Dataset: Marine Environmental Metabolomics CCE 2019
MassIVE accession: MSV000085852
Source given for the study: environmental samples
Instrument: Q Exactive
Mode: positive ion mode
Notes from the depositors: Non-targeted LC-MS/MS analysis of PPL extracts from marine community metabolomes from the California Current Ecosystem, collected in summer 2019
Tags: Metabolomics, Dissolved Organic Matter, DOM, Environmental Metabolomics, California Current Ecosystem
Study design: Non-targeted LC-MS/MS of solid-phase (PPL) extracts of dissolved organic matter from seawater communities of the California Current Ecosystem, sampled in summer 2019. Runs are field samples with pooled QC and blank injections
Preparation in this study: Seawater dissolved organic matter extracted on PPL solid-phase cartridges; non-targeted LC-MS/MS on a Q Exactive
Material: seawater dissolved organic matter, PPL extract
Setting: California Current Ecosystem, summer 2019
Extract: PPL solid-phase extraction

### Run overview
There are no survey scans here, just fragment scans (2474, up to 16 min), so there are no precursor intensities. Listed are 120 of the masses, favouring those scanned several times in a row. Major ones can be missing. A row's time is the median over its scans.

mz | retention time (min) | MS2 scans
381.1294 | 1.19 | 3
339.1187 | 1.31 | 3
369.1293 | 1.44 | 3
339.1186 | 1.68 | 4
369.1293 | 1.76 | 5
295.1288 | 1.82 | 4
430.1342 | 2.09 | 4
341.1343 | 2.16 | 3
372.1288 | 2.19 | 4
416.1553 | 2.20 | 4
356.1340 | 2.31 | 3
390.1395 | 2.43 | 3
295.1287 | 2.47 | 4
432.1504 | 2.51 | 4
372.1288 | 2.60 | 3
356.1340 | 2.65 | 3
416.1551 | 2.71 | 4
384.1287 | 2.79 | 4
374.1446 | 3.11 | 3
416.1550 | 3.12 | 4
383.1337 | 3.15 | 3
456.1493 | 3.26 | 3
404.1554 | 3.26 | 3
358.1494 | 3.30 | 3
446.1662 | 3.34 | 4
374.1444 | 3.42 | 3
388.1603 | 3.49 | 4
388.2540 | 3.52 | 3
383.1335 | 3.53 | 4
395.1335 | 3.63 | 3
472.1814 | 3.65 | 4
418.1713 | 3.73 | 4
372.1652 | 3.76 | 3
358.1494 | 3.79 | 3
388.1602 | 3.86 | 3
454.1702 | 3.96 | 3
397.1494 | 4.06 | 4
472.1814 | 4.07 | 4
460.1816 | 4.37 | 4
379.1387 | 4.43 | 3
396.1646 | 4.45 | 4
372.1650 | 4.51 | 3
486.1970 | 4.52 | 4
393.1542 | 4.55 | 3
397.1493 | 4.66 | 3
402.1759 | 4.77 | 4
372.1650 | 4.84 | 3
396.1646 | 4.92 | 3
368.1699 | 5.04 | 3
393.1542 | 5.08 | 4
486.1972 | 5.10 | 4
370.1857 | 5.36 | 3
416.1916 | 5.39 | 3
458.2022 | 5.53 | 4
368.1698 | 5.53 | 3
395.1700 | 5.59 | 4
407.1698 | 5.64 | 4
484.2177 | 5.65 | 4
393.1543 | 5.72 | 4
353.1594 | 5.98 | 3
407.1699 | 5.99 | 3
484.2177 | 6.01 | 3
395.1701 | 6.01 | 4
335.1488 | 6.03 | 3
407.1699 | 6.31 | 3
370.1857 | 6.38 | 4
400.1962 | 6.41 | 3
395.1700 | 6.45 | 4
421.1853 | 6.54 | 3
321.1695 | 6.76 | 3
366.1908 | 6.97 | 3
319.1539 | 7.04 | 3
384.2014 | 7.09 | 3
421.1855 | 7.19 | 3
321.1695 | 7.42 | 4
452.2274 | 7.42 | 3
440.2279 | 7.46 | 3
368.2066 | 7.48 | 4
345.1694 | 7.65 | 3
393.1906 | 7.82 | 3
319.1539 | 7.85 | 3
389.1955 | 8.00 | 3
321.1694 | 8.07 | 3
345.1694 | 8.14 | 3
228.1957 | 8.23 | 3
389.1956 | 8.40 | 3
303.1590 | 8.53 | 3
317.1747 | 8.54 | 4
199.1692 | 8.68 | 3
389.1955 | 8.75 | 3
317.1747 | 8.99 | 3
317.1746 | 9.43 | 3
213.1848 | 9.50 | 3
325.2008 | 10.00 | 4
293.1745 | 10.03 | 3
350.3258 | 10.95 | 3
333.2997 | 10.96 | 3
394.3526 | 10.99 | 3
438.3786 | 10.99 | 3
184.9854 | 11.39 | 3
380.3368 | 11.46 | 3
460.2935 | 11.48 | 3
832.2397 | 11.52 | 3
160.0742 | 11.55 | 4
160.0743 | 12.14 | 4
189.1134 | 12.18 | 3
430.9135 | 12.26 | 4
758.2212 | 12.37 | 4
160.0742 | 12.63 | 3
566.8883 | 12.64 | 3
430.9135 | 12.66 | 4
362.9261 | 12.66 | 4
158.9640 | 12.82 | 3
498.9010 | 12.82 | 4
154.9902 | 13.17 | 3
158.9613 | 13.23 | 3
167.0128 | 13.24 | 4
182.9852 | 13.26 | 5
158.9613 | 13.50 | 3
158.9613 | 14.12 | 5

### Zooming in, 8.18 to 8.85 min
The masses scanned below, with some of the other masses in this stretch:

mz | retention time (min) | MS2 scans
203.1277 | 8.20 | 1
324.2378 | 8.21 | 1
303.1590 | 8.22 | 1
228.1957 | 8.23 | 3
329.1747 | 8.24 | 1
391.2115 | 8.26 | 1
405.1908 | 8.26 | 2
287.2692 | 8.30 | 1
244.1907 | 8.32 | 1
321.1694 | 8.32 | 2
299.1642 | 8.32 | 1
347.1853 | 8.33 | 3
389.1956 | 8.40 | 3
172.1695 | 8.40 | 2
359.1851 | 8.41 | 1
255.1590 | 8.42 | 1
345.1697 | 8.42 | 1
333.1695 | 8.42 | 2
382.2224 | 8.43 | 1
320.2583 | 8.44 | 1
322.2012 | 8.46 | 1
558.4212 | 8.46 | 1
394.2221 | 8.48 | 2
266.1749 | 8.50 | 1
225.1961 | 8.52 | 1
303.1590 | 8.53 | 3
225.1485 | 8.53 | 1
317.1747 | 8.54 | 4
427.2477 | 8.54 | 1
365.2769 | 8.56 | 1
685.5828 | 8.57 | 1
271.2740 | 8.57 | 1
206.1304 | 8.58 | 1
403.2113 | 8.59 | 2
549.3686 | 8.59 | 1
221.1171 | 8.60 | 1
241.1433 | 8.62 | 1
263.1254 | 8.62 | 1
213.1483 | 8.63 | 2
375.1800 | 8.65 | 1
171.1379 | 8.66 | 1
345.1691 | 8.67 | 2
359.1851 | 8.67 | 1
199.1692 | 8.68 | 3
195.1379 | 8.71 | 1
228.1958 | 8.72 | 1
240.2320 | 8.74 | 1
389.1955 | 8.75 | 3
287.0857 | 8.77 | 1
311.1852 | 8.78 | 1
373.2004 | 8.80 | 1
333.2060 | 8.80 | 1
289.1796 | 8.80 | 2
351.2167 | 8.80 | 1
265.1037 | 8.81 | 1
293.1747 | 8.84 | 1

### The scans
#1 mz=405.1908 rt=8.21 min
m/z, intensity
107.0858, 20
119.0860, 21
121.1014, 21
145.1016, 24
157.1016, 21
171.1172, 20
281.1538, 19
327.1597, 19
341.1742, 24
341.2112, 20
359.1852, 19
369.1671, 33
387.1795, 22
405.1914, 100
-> Ion C22H29O7+, likely [M+H]+ of C22H28O7; structure open.
Annotated peaks: 107.0858 = C8H11+ | 119.0860 = C9H11+ | 121.1014 = C9H13+ | 145.1016 = C11H13+ | 157.1016 = C12H13+ | 171.1172 = C13H15+ | 281.1538 = C19H21O2+ | 327.1597 = C20H23O4+ loss of C2H6O3 | 405.1914 = precursor

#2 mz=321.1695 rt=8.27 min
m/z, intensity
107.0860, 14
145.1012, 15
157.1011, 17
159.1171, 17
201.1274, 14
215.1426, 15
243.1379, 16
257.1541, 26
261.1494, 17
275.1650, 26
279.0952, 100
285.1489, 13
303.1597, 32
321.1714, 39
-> Ion C18H25O5+, likely [M+H]+ of C18H24O5; structure open.
Annotated peaks: 107.0860 = C8H11+ | 145.1012 = C11H13+ | 157.1011 = C12H13+ | 159.1171 = C12H15+ | 201.1274 = C14H17O+ | 243.1379 = C16H19O2+ loss of C2H6O3 | 257.1541 = C17H21O2+ loss of CH2O2 + H2O | 261.1494 = C16H21O3+ loss of C2H4O2 | 275.1650 = C17H23O3+ loss of CH2O2 | 285.1489 = C18H21O3+ loss of 2 H2O | 303.1597 = C18H23O4+ loss of H2O | 321.1714 = precursor

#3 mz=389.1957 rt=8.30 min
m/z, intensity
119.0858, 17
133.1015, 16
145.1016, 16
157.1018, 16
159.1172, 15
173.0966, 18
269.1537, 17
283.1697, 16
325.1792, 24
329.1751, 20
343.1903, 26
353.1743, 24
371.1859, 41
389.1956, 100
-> Ion C22H29O6+, likely [M+H]+ of C22H28O6; structure open.
Annotated peaks: 119.0858 = C9H11+ | 133.1015 = C10H13+ | 145.1016 = C11H13+ | 157.1018 = C12H13+ | 159.1172 = C12H15+ | 173.0966 = C12H13O+ | 269.1537 = C18H21O2+ | 283.1697 = C19H23O2+ | 329.1751 = C20H25O4+ loss of C2H4O2 | 343.1903 = C21H27O4+ loss of CH2O2 | 371.1859 = C22H27O5+ loss of H2O | 389.1956 = precursor

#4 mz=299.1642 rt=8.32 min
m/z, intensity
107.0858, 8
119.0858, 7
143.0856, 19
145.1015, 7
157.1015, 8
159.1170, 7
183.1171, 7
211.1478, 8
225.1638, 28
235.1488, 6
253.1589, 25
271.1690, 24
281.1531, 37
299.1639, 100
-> Composition C19H23O3+; not identified further.
Annotated peaks: 107.0858 = C8H11+ | 119.0858 = C9H11+ | 143.0856 = C11H11+ | 145.1015 = C11H13+ | 157.1015 = C12H13+ | 159.1170 = C12H15+ | 183.1171 = C14H15+ | 211.1478 = C16H19+ loss of C3H4O3 | 225.1638 = C17H21+ loss of C2H2O3 | 235.1488 = C18H19+ loss of CH2O2 + H2O | 253.1589 = C18H21O+ loss of CH2O2 | 299.1639 = precursor

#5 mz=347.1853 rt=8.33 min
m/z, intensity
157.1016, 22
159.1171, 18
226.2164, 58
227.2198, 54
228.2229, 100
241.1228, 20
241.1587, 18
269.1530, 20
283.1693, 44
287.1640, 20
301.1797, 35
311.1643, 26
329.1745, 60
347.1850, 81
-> Composition C20H27O5+; not identified further.
Annotated peaks: 157.1016 = C12H13+ | 159.1171 = C12H15+ | 241.1228 = C16H17O2+ | 241.1587 = C17H21O+ | 283.1693 = C19H23O2+ loss of CH2O2 + H2O | 287.1640 = C18H23O3+ loss of C2H4O2 | 301.1797 = C19H25O3+ loss of CH2O2 | 311.1643 = C20H23O3+ loss of 2 H2O | 347.1850 = precursor

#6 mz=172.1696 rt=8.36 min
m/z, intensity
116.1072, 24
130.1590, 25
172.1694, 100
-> Ion C10H22NO+, likely [M+H]+ of C10H21NO; structure open. Class: Carboxylic acids and derivatives.
Chance of each structure for C10H21NO [M+H]+: N,N-Dibutylacetamide, CCCCN(CCCC)C(C)=O (0.39) | other (0.61)
Annotated peaks: 116.1072 = C6H14NO+ loss of C4H8 | 130.1590 = C8H20N+ loss of C2H2O | 172.1694 = precursor

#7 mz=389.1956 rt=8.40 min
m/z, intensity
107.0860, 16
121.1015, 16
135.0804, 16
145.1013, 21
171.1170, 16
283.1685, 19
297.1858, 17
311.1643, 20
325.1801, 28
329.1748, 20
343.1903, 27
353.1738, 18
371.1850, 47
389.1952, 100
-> Ion C22H29O6+, likely [M+H]+ of C22H28O6; structure open.
Annotated peaks: 107.0860 = C8H11+ | 121.1015 = C9H13+ | 135.0804 = C9H11O+ | 145.1013 = C11H13+ | 171.1170 = C13H15+ | 297.1858 = C20H25O2+ loss of C2H4O4 | 311.1643 = C20H23O3+ loss of C2H6O3 | 325.1801 = C21H25O3+ loss of CH2O2 + H2O | 329.1748 = C20H25O4+ loss of C2H4O2 | 343.1903 = C21H27O4+ loss of CH2O2 | 389.1952 = precursor

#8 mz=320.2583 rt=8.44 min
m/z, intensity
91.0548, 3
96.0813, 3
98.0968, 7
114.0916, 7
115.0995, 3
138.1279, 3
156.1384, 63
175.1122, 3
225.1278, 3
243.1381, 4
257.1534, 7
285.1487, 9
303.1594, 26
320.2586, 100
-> Ion C20H34NO2+, likely [M+H]+ of C20H33NO2; structure open.
Annotated peaks: 91.0548 = C7H7+ | 96.0813 = C6H10N+ | 98.0968 = C6H12N+ | 114.0916 = C6H12NO+ | 138.1279 = C9H16N+ | 156.1384 = C9H18NO+ | 175.1122 = C12H15O+ | 320.2586 = precursor

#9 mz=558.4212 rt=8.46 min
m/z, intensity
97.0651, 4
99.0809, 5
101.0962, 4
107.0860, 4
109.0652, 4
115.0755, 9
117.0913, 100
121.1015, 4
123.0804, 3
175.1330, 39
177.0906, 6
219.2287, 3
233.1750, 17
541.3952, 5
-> [M+NH4]+ of C27H56O10; best candidate, uncertain: PPG (9), CC(O)COC(C)COC(C)COC(C)COC(C)COC(C)COC(C)COC(C)COC(C)CO. Class: Organooxygen compounds.
Chance of each structure for C27H56O10 [M+NH4]+: PPG (9), CC(O)COC(C)COC(C)COC(C)COC(C)COC(C)COC(C)COC(C)COC(C)CO (0.65) | other (0.35)
Annotated peaks: 97.0651 = C6H9O+ | 99.0809 = C6H11O+ | 107.0860 = C8H11+ | 109.0652 = C7H9O+ | 115.0755 = C6H11O2+ | 117.0913 = C6H13O2+ | 175.1330 = C9H19O3+ | 177.0906 = C11H13O2+ | 233.1750 = C12H25O4+ | 541.3952 = C27H57O10+ loss of NH3

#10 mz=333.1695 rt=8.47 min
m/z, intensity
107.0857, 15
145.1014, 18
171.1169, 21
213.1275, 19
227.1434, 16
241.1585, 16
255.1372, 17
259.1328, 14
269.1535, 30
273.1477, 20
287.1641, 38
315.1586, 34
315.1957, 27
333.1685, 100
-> Mass differences fit CH2O2 to 287.1641, CH2O2 + H2O to 269.1535, C6H10O5 to 171.1169. By mass alone: 171.1169 C13H15+, 145.1014 C11H13+, 107.0857 C8H11+.

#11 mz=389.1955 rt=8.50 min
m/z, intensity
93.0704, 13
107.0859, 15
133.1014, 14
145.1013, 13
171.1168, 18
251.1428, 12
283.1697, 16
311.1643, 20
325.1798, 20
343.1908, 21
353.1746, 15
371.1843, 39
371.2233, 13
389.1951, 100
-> Ion C22H29O6+, likely [M+H]+ of C22H28O6; structure open.
Chance of each structure for C22H28O6 [M+H]+: Quassin, COC1=CC(C)C2CC3OC(=O)CC4C(C)=C(OC)C(=O)C(C2(C)C1=O)C34C (0.45) | COC1=CC(C)C2CC3OC(=O)C=C4C(C)C5OCOC5C(C43C)C2(C)C1=O (0.05) | CC1=CC23C(=O)C(C=C(CO)C(O)C24OC(=O)COC14)C1C(CC3C)C1(C)C (0.05) | C=C1CCC2C(C)(C=O)C(=O)CCC2(C)C1CC=C1C(=O)OCC1OC(C)=O (0.03) | other (0.42)
Annotated peaks: 93.0704 = C7H9+ | 107.0859 = C8H11+ | 133.1014 = C10H13+ | 145.1013 = C11H13+ | 171.1168 = C13H15+ | 251.1428 = C18H19O+ | 283.1697 = C19H23O2+ | 311.1643 = C20H23O3+ loss of C2H6O3 | 325.1798 = C21H25O3+ loss of CH2O2 + H2O | 343.1908 = C21H27O4+ loss of CH2O2 | 389.1951 = precursor

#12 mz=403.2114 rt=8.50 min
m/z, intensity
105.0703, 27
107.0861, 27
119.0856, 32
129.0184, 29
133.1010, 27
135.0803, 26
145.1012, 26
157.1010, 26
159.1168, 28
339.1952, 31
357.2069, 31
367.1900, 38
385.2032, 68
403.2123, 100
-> Composition C23H31O6+; not identified further.
Annotated peaks: 105.0703 = C8H9+ | 107.0861 = C8H11+ | 119.0856 = C9H11+ | 129.0184 = C5H5O4+ | 133.1010 = C10H13+ | 135.0803 = C9H11O+ | 145.1012 = C11H13+ | 157.1010 = C12H13+ | 159.1168 = C12H15+ | 357.2069 = C22H29O4+ loss of CH2O2 | 403.2123 = precursor

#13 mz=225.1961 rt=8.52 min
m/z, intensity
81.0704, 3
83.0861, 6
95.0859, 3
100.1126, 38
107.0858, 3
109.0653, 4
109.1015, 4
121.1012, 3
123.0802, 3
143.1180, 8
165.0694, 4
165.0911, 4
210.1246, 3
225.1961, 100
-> [M+H]+ of C13H24N2O; best candidate, uncertain: Dicyclohexylurea, O=C(NC1CCCCC1)NC1CCCCC1.
Chance of each structure for C13H24N2O [M+H]+: Dicyclohexylurea, O=C(NC1CCCCC1)NC1CCCCC1 (0.69) | other (0.31)
Annotated peaks: 81.0704 = C6H9+ | 83.0861 = C6H11+ | 95.0859 = C7H11+ | 100.1126 = C6H14N+ | 107.0858 = C8H11+ | 109.0653 = C7H9O+ | 109.1015 = C8H13+ | 121.1012 = C9H13+ | 123.0802 = C8H11O+ | 143.1180 = C7H15N2O+ loss of C6H10 | 225.1961 = precursor

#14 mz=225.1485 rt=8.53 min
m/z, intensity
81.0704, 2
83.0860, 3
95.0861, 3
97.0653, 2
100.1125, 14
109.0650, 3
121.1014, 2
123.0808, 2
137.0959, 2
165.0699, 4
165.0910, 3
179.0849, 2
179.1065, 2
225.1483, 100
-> Ion C13H21O3+, likely [M+H]+ of C13H20O3; structure open.
Annotated peaks: 81.0704 = C6H9+ | 83.0860 = C6H11+ | 95.0861 = C7H11+ | 97.0653 = C6H9O+ | 109.0650 = C7H9O+ | 121.1014 = C9H13+ | 123.0808 = C8H11O+ | 137.0959 = C9H13O+ loss of C4H8O2 | 165.0910 = C10H13O2+ loss of C3H8O | 179.1065 = C11H15O2+ loss of C2H6O | 225.1483 = precursor

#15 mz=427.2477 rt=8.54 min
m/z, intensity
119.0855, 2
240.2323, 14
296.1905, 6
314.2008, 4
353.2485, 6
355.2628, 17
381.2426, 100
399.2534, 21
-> Ion formula probably C26H35O5+. This scan alone may not settle the call.
Annotated peaks: 353.2485 = C24H33O2+ loss of C2H2O3 | 381.2426 = C25H33O3+ loss of CH2O2 | 399.2534 = C25H35O4+ loss of CO

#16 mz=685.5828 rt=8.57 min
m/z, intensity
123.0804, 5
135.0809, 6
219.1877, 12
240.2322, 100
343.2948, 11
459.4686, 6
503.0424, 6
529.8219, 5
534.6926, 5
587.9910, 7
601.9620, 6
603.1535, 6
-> [2M+H]+ of C19H38N2O3; a weak lead is Lauramidopropyl betaine, CCCCCCCCCCCC(=O)NCCC[N+](C)(C)CC(=O)[O-] or something close to it. This ion alone may not settle the call.
Annotated peaks: 123.0804 = C8H11O+ | 135.0809 = C9H11O+ | 240.2322 = C15H30NO+ | 459.4686 = C31H59N2+

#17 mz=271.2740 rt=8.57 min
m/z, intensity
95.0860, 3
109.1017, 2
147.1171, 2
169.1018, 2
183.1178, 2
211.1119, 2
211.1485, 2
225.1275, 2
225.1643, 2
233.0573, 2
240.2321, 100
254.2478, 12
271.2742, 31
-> [M+H]+ of C16H34N2O; a weak lead is N-[3-(methylamino)propyl]dodecanamide, CCCCCCCCCCCC(=O)NCCCNC or something close to it.
Annotated peaks: 240.2321 = C15H30NO+ loss of CH5N | 254.2478 = C16H32NO+ loss of NH3 | 271.2742 = precursor

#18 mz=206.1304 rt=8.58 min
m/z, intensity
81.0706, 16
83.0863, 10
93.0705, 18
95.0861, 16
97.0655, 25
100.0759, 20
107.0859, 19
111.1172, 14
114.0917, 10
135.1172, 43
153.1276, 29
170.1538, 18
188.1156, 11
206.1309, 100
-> Ion formula probably C10H21ClNO+.
Annotated peaks: 81.0706 = C6H9+ | 83.0863 = C6H11+ | 93.0705 = C7H9+ | 95.0861 = C7H11+ | 97.0655 = C6H9O+ | 100.0759 = C5H10NO+ | 107.0859 = C8H11+ | 111.1172 = C8H15+ loss of C2H6ClNO | 114.0917 = C6H12NO+ loss of C4H9Cl | 170.1538 = C10H20NO+ loss of HCl | 206.1309 = precursor

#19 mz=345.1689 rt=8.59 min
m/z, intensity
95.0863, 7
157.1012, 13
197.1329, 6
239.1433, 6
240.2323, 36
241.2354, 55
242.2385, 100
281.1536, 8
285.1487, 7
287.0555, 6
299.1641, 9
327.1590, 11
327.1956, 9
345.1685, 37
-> Composition C20H25O5+; not identified further. Much of the strong signal is not assigned to this ion.

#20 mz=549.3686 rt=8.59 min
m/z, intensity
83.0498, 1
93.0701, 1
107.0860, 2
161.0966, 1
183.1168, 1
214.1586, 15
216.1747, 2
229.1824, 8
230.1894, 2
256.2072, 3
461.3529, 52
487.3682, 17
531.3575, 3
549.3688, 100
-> Tentative formulas, best first: C34H49N2O4+ 0.86. If C34H49N2O4+: fragments: 487.3682 C33H47N2O+, 461.3529 C31H45N2O+, 256.2072 C18H26N+, 214.1586 C15H20N+.

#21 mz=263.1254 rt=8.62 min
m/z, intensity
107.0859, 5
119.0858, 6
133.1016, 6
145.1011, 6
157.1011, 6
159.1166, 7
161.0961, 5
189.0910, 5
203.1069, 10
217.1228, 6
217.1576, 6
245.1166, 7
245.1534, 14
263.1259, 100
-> Ion C13H20NaO4+, likely [M+Na]+ of C13H20O4; structure open. This ion alone may not settle the call.
Annotated peaks: 107.0859 = C8H11+ | 119.0858 = C9H11+ | 133.1016 = C10H13+ | 145.1011 = C11H13+ | 157.1011 = C12H13+ | 159.1166 = C12H15+ | 161.0961 = C11H13O+ | 189.0910 = C12H13O2+ | 203.1069 = C13H15O2+ | 263.1259 = precursor

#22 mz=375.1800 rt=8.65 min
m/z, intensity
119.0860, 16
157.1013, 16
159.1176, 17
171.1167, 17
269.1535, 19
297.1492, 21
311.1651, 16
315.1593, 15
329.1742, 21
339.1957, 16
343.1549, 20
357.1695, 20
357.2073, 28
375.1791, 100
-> Composition C21H27O6+; not identified further.
Annotated peaks: 119.0860 = C9H11+ | 157.1013 = C12H13+ | 159.1176 = C12H15+ | 171.1167 = C13H15+ | 269.1535 = C18H21O2+ | 297.1492 = C19H21O3+ loss of C2H6O3 | 311.1651 = C20H23O3+ loss of CH2O2 + H2O | 315.1593 = C19H23O4+ loss of C2H4O2 | 343.1549 = C20H23O5+ loss of CH4O | 357.1695 = C21H25O5+ loss of H2O | 375.1791 = precursor

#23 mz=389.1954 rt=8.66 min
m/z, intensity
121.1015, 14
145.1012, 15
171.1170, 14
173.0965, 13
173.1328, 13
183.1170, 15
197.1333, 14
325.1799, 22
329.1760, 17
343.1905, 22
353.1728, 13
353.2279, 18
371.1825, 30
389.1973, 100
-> Composition C22H29O6+; not identified further.
Annotated peaks: 121.1015 = C9H13+ | 145.1012 = C11H13+ | 171.1170 = C13H15+ | 173.0965 = C12H13O+ | 173.1328 = C13H17+ | 183.1170 = C14H15+ | 197.1333 = C15H17+ | 325.1799 = C21H25O3+ loss of CH2O2 + H2O | 329.1760 = C20H25O4+ loss of C2H4O2 | 343.1905 = C21H27O4+ loss of CH2O2 | 389.1973 = precursor

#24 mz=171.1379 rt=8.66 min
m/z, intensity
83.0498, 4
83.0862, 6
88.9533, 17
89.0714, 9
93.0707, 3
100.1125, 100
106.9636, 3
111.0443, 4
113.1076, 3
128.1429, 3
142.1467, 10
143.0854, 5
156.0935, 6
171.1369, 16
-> Ion C10H19O2+, likely [M+H]+ of C10H18O2; structure open. Much of the strong signal is not assigned to this ion.

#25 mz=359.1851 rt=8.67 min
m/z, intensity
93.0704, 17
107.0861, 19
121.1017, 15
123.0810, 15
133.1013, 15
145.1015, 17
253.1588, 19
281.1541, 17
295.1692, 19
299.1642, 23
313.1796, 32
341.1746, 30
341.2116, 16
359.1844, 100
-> Composition C21H27O5+; not identified further.
Annotated peaks: 93.0704 = C7H9+ | 107.0861 = C8H11+ | 121.1017 = C9H13+ | 123.0810 = C8H11O+ | 133.1013 = C10H13+ | 145.1015 = C11H13+ | 253.1588 = C18H21O+ | 281.1541 = C19H21O2+ loss of C2H6O3 | 295.1692 = C20H23O2+ loss of CH2O2 + H2O | 299.1642 = C19H23O3+ loss of C2H4O2 | 341.1746 = C21H25O4+ loss of H2O | 359.1844 = precursor

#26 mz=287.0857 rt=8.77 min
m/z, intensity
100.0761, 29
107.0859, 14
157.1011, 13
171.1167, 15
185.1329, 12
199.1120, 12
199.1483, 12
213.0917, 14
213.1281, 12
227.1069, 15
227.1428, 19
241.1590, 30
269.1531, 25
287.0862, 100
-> By mass alone: 107.0859 C8H11+, 100.0761 C5H10NO+.

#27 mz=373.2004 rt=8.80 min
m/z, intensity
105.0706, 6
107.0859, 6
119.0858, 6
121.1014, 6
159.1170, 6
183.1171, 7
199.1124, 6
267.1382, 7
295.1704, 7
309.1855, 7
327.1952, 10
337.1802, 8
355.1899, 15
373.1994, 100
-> Mass differences fit H2O to 355.1899, 2 H2O to 337.1802, CH2O2 to 327.1952, CH2O2 + H2O to 309.1855. By mass alone: 159.1170 C12H15+, 121.1014 C9H13+, 119.0858 C9H11+, 107.0859 C8H11+, 105.0706 C8H9+.

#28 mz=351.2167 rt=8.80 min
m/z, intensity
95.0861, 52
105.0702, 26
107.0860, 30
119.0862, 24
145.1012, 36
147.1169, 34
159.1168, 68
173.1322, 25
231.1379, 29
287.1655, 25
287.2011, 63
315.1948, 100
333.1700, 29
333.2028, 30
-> Ion C20H31O5+, likely [M+H]+ of C20H30O5; structure open.
Annotated peaks: 95.0861 = C7H11+ | 105.0702 = C8H9+ | 107.0860 = C8H11+ | 119.0862 = C9H11+ | 145.1012 = C11H13+ | 147.1169 = C11H15+ | 159.1168 = C12H15+ | 173.1322 = C13H17+ | 231.1379 = C15H19O2+ | 287.1655 = C18H23O3+ | 287.2011 = C19H27O2+ loss of CH2O2 + H2O

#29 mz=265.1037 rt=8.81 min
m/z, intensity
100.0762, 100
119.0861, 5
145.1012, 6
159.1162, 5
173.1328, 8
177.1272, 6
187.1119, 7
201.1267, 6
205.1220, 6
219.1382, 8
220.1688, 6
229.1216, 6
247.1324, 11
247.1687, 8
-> By mass alone: 100.0762 C5H10NO+.

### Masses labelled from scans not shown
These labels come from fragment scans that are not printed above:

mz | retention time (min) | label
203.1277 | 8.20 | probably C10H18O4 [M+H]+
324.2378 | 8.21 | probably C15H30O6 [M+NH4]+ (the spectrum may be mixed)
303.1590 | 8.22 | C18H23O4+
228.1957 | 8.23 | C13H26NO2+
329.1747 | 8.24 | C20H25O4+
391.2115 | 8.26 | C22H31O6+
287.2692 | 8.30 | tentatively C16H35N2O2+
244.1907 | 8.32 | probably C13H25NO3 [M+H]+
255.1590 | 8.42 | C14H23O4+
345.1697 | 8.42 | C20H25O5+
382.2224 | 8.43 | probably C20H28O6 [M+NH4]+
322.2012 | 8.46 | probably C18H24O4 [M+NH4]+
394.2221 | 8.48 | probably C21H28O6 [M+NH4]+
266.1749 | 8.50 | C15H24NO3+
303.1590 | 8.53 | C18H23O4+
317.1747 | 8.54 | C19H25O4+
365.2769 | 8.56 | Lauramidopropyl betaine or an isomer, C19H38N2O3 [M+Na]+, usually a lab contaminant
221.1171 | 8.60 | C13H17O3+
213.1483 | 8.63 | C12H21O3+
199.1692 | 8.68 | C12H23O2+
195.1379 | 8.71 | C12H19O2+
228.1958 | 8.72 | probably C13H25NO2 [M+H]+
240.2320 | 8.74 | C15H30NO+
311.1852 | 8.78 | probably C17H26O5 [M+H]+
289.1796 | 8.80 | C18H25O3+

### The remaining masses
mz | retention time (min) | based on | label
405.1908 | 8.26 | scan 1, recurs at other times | probably C22H28O7 [M+H]+ (perhaps background, or a peak's tail)
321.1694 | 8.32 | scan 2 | probably C18H24O5 [M+H]+
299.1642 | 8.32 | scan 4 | C19H23O3+
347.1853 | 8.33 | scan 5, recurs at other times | C20H27O5+ (perhaps background, or a peak's tail)
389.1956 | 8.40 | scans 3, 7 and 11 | probably C22H28O6 [M+H]+
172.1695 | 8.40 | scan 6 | probably C10H21NO [M+H]+
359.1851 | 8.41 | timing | probably [M+H-H2O]+ of the molecule that gives 394.2221 (C21H28O6)
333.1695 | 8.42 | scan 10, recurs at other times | not assigned (perhaps background, or a peak's tail)
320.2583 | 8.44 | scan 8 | probably C20H33NO2 [M+H]+
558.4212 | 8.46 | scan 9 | tentatively PPG (9), C27H56O10 [M+NH4]+, usually a lab contaminant
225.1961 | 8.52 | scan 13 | tentatively Dicyclohexylurea, C13H24N2O [M+H]+, usually a lab contaminant
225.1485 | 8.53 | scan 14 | probably C13H20O3 [M+H]+
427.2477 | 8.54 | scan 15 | tentatively C26H35O5+
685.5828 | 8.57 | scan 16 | tentatively Lauramidopropyl betaine or an isomer, C19H38N2O3 [2M+H]+, usually a lab contaminant
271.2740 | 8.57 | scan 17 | tentatively N-[3-(methylamino)propyl]dodecanamide or an isomer, C16H34N2O [M+H]+, usually a lab contaminant
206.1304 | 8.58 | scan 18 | tentatively C10H21ClNO+
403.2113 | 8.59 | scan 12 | C23H31O6+
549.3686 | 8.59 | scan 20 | not assigned
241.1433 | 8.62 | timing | probably [M+H]+ of the molecule that gives 263.1254 (C13H20O4)
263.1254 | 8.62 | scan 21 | probably C13H20O4 [M+Na]+
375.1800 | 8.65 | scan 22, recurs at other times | C21H27O6+ (perhaps background, or a peak's tail)
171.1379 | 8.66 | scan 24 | probably C10H18O2 [M+H]+ (the spectrum may be mixed)
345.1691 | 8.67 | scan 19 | probably C20H25O5+ (the spectrum may be mixed)
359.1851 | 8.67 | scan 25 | C21H27O5+
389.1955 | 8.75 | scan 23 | C22H29O6+
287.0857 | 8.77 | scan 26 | not assigned
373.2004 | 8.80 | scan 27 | not assigned
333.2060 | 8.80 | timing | probably [M+H-H2O]+ of the molecule that gives 351.2167 (C20H30O5)
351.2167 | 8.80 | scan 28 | probably C20H30O5 [M+H]+
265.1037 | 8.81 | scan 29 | not assigned
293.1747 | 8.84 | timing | probably [M+H-H2O]+ of the molecule that gives 311.1852 (C17H26O5)

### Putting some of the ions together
- At 8.48 min, 2 masses probably come from one molecule, C21H28O6: 394.2221 [M+NH4]+ and 359.1851 [M+H-H2O]+.
- At 8.62 min, 2 masses probably come from one molecule, C13H20O4: 263.1254 [M+Na]+ and 241.1433 [M+H]+.
- At 8.78 min, 2 masses probably come from one molecule, C17H26O5: 311.1852 [M+H]+ and 293.1747 [M+H-H2O]+.
- At 8.80 min, 2 masses probably come from one molecule, C20H30O5: 351.2167 [M+H]+ and 333.2060 [M+H-H2O]+.